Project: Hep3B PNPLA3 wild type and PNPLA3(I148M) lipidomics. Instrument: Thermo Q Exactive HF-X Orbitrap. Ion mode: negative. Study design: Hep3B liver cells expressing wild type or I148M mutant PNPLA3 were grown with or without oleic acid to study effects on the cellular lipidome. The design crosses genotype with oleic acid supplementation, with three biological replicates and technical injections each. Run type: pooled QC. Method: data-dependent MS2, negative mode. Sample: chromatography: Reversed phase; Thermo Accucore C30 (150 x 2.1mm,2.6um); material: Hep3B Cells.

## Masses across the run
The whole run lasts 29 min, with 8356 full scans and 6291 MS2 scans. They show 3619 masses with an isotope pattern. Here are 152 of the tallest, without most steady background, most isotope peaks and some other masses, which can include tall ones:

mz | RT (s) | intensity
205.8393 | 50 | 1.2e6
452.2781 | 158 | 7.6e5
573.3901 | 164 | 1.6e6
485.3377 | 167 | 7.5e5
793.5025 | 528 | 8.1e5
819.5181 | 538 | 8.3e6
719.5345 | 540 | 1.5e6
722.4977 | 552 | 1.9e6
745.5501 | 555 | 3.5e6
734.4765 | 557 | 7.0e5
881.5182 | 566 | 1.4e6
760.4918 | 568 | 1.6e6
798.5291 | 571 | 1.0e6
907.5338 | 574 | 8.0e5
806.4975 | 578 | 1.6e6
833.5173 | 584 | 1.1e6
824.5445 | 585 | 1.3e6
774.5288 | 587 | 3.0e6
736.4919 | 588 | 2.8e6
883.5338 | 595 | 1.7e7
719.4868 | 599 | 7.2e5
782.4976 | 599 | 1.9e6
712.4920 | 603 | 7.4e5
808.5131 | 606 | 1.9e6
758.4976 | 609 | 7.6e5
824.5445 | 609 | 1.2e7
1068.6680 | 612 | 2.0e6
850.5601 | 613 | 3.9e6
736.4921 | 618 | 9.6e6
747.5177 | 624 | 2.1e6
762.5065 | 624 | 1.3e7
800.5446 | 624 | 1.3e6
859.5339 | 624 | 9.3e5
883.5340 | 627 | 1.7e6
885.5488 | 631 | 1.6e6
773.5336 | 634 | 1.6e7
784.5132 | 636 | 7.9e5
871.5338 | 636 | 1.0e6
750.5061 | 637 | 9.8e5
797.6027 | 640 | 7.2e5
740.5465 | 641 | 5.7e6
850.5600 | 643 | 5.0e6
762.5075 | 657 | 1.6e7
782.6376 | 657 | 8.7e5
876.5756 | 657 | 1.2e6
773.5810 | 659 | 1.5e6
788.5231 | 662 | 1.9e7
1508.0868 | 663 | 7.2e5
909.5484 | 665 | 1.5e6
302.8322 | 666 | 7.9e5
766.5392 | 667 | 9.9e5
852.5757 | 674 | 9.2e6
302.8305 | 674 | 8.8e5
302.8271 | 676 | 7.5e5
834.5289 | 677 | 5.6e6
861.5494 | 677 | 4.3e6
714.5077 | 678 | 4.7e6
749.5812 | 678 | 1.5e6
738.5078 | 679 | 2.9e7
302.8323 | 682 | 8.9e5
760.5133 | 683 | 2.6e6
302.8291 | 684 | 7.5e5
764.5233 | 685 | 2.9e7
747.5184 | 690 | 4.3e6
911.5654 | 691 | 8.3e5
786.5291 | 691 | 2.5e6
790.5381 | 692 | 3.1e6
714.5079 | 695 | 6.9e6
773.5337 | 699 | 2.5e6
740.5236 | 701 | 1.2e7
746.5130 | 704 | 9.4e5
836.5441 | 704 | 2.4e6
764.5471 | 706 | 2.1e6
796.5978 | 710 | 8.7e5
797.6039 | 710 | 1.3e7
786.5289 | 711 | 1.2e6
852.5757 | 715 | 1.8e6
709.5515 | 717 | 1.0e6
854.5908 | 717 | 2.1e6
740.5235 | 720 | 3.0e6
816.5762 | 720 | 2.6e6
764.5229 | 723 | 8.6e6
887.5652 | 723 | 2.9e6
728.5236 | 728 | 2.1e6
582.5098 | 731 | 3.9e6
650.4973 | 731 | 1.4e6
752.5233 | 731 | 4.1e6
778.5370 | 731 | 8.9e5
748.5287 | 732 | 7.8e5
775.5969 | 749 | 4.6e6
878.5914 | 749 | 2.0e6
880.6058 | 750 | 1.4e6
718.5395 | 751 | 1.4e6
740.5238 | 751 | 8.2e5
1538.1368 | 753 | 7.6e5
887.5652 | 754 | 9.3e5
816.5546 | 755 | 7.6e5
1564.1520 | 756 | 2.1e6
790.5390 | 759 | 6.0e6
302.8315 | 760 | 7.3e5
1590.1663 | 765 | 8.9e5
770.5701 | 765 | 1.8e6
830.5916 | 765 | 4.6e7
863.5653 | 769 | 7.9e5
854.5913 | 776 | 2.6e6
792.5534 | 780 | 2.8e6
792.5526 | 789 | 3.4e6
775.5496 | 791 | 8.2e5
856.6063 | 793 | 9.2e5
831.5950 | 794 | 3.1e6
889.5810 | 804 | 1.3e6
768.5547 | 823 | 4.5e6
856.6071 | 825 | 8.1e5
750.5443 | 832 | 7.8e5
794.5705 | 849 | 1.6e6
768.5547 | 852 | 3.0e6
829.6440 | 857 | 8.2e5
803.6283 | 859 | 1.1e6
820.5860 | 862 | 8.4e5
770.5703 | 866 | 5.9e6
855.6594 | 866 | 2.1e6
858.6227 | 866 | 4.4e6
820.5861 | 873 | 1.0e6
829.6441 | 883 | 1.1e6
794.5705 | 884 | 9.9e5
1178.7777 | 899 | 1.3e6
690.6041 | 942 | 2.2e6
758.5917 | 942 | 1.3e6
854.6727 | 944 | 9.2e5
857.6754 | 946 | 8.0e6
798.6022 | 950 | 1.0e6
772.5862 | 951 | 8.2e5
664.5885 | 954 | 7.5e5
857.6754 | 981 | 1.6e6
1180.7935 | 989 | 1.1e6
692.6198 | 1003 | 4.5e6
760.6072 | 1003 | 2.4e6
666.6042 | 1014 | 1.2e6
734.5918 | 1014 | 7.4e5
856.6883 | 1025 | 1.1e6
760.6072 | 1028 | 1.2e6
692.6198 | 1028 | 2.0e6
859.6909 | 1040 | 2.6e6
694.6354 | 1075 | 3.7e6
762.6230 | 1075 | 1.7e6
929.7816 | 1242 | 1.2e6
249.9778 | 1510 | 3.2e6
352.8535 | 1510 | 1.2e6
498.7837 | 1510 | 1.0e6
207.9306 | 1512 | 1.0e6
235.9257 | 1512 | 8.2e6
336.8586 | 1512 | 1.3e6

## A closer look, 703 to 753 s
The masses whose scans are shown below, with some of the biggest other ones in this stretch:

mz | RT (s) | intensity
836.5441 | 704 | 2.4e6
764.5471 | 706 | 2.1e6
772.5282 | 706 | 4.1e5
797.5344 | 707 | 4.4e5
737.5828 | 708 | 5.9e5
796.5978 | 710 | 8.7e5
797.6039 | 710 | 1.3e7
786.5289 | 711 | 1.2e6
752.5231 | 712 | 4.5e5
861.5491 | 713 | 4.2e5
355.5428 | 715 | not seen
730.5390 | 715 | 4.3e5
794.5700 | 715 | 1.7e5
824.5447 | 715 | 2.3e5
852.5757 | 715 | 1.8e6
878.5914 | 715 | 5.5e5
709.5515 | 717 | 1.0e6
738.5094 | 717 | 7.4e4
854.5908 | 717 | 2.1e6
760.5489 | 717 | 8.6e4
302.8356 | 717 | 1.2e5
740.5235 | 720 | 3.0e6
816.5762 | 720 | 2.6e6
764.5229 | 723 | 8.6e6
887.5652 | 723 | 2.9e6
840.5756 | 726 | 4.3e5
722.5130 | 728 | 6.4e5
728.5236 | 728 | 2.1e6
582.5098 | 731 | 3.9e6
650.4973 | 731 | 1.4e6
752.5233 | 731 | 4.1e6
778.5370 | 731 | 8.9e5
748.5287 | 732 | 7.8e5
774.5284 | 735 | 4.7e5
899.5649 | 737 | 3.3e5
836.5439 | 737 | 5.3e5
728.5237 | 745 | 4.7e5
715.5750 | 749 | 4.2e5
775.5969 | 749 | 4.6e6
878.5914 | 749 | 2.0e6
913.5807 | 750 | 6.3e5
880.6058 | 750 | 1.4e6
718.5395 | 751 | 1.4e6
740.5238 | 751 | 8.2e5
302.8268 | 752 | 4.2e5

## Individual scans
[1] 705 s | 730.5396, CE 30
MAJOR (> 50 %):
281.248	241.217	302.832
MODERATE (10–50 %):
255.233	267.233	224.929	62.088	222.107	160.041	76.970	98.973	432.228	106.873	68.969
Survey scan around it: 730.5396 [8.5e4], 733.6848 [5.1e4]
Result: Likely formula C40H78NO8P ([M-H]-, ion C40H77NO8P-).
Annotated peaks: 432.228 C21H37O7P-•; 281.248 C18H33O2-; 267.233 C17H31O2-; 255.233 C16H31O2-; 241.217 C15H29O2-
Ranked candidates for C40H78NO8P [M-H]-: PE-NMe(16:0/18:1(9Z)), CCCCCCCCC=CCCCCCCCC(=O)OC(COC(=O)CCCCCCCCCCCCCCC)COP(=O)(O)OCCNC 0.07; PE-NMe2(15:0/18:1(11Z)), CCCCCCC=CCCCCCCCCCC(=O)OC(COC(=O)CCCCCCCCCCCCCC)COP(=O)(O)OCCN(C)C 0.03; something else 0.90

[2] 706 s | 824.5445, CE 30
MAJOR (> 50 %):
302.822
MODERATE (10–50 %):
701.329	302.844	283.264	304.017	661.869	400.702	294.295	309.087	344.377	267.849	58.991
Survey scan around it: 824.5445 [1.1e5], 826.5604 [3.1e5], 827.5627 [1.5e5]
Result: Ion formula probably C45H79NO10P-. Some main peaks are unassigned, so the spectrum may be mixed.

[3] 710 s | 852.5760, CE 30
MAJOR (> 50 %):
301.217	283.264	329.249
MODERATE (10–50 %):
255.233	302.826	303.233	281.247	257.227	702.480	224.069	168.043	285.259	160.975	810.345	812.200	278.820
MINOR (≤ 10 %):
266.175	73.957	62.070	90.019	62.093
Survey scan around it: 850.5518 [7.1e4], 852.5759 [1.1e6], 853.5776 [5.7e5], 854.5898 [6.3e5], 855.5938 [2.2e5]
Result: Lipid PC 38:5 (C46H82NO8P, [M+HCOO]-); chains and positions are not fixed. A better scan would help confirm this.
Annotated peaks: 303.233 C20H31O2-; 301.217 C20H29O2-; 285.259 C21H33-; 283.264 C18H35O2-; 281.247 C18H33O2-; 266.175 C15H24NO3-; 257.227 C19H29-; 255.233 C16H31O2-; 224.069 C7H15NO5P-; 168.043 C4H11NO4P-; 90.019 C2H4NO3-

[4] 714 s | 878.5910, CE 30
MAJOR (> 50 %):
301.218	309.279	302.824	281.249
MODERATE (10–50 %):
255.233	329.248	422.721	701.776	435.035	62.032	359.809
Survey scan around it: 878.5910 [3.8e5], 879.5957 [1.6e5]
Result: Likely formula C48H84NO8P ([M+HCOO]-, ion C49H85NO10P-). Class: Glycerophospholipids.
Annotated peaks: 329.248 C22H33O2-; 309.279 C20H37O2-; 301.218 C20H29O2-; 281.249 C18H33O2-; 255.233 C16H31O2-

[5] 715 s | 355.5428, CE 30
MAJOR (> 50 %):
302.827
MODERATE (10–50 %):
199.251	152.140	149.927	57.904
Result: Reads as inorganic or metal-containing ion.

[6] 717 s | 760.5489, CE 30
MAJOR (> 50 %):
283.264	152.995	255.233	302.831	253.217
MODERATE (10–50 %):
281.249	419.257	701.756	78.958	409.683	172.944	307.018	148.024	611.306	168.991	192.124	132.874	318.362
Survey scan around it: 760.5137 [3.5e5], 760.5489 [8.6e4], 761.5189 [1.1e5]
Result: Ion formula probably C41H79NO9P-. The spectrum may be mixed.
Annotated peaks: 419.257 C21H40O6P-; 283.264 C18H35O2-; 281.249 C18H33O2-; 255.233 C16H31O2-; 253.217 C16H29O2-; 192.124 C8H18NO4-; 168.991 C3H6O6P-; 148.024 C4H6NO5-
Ranked candidates for C41H80NO9P [M-H]-: CCCCCCCCCCCCCCCC(=O)OCC(COP(=O)(O)OCCNC(=O)CCC)OC(=O)CCCCCCCCCCCCCCC 0.11; something else 0.89

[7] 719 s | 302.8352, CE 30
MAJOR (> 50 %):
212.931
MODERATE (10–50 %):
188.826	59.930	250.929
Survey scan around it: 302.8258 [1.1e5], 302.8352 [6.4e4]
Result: Reads as inorganic or metal-containing ion. The spectrum may be mixed.

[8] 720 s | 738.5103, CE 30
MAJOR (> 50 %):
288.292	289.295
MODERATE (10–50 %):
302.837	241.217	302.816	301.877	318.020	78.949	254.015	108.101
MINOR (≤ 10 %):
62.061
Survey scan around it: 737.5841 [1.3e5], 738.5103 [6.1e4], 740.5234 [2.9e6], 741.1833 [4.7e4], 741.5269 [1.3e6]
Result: Ion formula probably C41H73NO8P-. A better scan would help confirm this. Some main peaks are unassigned, so the spectrum may be mixed.

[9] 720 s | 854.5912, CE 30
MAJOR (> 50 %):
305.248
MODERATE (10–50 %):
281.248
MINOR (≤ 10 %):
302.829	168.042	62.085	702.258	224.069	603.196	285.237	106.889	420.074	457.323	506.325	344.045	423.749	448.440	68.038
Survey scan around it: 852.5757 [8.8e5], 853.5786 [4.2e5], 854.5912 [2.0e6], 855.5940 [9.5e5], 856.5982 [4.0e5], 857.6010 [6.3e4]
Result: Likely formula C46H84NO8P ([M+HCOO]-, ion C47H85NO10P-). Class: Glycerophospholipids.
Annotated peaks: 305.248 C20H33O2-; 281.248 C18H33O2-

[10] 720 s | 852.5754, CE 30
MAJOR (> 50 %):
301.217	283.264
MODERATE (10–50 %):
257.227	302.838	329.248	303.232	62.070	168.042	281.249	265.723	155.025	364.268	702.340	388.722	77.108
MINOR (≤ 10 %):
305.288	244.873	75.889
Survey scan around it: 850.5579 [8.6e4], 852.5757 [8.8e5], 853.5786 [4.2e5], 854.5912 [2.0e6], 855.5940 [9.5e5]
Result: Lipid PC 38:5 (C46H82NO8P, [M+HCOO]-); chains and positions are not fixed.
Annotated peaks: 329.248 C22H33O2-; 303.232 C20H31O2-; 301.217 C20H29O2-; 283.264 C18H35O2-; 281.249 C18H33O2-; 257.227 C19H29-; 168.042 C4H11NO4P-

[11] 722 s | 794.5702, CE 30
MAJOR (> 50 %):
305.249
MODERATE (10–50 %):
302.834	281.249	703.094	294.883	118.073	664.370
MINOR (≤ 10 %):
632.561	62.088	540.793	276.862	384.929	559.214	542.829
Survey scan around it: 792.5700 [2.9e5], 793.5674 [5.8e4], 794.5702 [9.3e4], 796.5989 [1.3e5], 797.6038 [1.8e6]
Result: Likely formula C45H82NO8P ([M-H]-, ion C45H81NO8P-). Class: Glycerophospholipids.
Annotated peaks: 632.561 C40H74NO4-; 305.249 C20H33O2-; 281.249 C18H33O2-

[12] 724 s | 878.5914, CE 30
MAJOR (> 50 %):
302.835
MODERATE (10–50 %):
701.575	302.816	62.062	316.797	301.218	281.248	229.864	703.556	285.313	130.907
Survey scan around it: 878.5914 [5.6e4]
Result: Ion formula probably C49H85NO10P-. Some main peaks are unassigned, so the spectrum may be mixed.

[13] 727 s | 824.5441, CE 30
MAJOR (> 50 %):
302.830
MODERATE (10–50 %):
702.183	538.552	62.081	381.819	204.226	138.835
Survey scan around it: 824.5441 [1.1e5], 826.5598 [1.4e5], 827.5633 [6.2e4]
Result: Ion formula probably C45H79NO10P-. Some main peaks are unassigned, so the spectrum may be mixed.

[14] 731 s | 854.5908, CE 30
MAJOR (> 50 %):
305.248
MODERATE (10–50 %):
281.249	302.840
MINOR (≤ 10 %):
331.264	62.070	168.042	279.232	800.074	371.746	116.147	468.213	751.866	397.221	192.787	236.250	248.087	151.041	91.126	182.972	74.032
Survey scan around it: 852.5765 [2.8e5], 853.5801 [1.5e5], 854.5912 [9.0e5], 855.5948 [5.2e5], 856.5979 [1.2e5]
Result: Likely formula C46H84NO8P ([M+HCOO]-, ion C47H85NO10P-). Class: Glycerophospholipids.
Annotated peaks: 331.264 C22H35O2-; 305.248 C20H33O2-; 281.249 C18H33O2-; 168.042 C4H11NO4P-

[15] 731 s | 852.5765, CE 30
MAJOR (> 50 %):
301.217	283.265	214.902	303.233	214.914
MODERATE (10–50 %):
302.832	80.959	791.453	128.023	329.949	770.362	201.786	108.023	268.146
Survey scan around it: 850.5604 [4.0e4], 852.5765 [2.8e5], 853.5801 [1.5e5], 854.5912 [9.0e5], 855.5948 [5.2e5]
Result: Probably PC 38:5, C46H82NO8P, as [M+HCOO]-. Some main peaks are unassigned, so the spectrum may be mixed.

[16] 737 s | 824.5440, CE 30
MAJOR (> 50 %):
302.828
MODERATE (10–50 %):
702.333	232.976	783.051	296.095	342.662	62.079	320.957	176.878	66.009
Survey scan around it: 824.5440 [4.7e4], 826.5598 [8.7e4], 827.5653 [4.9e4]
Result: Ion formula probably C45H79NO10P-. Some main peaks are unassigned, so the spectrum may be mixed.

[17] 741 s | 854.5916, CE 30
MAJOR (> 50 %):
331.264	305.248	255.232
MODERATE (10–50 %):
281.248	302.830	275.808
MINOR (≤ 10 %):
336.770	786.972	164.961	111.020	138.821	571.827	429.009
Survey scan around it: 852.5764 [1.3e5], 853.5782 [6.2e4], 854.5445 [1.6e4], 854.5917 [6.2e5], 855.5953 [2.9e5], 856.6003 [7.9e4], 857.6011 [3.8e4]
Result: Likely formula C46H84NO8P ([M+HCOO]-, ion C47H85NO10P-). Class: Glycerophospholipids.
Annotated peaks: 331.264 C22H35O2-; 305.248 C20H33O2-; 281.248 C18H33O2-; 255.232 C16H31O2-

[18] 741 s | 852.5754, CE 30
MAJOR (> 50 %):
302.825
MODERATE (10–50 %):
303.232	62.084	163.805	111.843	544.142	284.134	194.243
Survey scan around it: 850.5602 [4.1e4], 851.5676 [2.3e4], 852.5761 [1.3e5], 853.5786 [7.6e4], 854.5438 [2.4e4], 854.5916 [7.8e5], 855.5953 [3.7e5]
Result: Ion formula probably C47H83NO10P-. Some main peaks are unassigned, so the spectrum may be mixed.

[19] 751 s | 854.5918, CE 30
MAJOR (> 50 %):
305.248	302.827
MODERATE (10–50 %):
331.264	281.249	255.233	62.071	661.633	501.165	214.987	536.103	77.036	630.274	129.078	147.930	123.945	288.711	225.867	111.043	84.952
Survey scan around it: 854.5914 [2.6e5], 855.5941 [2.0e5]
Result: Ion formula probably C47H85NO10P-.

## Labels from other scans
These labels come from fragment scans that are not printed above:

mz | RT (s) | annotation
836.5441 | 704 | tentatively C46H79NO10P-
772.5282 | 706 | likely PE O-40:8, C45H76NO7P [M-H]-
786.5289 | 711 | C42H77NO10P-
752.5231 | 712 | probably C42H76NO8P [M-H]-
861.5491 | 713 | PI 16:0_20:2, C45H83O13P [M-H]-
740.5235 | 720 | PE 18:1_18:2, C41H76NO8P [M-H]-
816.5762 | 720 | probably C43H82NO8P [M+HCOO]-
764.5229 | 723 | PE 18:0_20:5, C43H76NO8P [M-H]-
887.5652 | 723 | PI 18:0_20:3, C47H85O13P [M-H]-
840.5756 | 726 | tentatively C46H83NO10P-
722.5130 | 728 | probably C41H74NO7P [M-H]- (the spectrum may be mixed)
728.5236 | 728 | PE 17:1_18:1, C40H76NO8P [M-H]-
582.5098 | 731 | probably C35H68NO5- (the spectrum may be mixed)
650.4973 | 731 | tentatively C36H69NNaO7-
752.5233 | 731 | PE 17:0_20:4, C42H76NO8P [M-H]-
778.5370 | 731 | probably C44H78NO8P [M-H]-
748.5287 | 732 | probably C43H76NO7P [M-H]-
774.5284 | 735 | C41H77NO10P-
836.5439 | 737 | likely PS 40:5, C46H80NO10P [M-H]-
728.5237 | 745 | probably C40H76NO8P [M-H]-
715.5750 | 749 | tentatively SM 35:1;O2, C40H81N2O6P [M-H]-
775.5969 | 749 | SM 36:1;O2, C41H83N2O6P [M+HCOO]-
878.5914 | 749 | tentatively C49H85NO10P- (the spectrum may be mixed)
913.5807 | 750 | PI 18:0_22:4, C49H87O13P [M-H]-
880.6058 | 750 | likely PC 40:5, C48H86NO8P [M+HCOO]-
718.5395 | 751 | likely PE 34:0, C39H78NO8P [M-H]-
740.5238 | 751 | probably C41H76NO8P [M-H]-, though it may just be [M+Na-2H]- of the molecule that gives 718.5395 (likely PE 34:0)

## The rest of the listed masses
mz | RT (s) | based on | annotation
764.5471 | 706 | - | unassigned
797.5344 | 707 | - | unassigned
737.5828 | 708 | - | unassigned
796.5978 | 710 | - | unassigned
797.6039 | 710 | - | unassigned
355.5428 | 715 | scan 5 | probably an inorganic or metal-containing ion (not in the survey scan, so doubtful)
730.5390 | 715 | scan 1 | probably C40H78NO8P [M-H]-
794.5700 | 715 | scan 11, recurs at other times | probably C45H82NO8P [M-H]- (perhaps background, or a peak's tail)
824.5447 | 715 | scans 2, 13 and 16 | tentatively C45H79NO10P- (the spectrum may be mixed)
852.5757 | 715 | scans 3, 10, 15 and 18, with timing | likely PC 38:5, C46H82NO8P [M+HCOO]-, though it may just be [M-H+CH3COONa]- of the molecule that gives 816.5762 (C43H82NO8P)
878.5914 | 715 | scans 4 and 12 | probably C48H84NO8P [M+HCOO]-
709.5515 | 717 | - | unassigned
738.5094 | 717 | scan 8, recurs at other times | tentatively C41H73NO8P- (the spectrum may be mixed) (perhaps background, or a peak's tail)
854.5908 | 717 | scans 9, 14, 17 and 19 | probably C46H84NO8P [M+HCOO]-
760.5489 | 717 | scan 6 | tentatively C41H79NO9P- (the spectrum may be mixed)
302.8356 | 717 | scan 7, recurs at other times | probably an inorganic or metal-containing ion (perhaps background, or a peak's tail)
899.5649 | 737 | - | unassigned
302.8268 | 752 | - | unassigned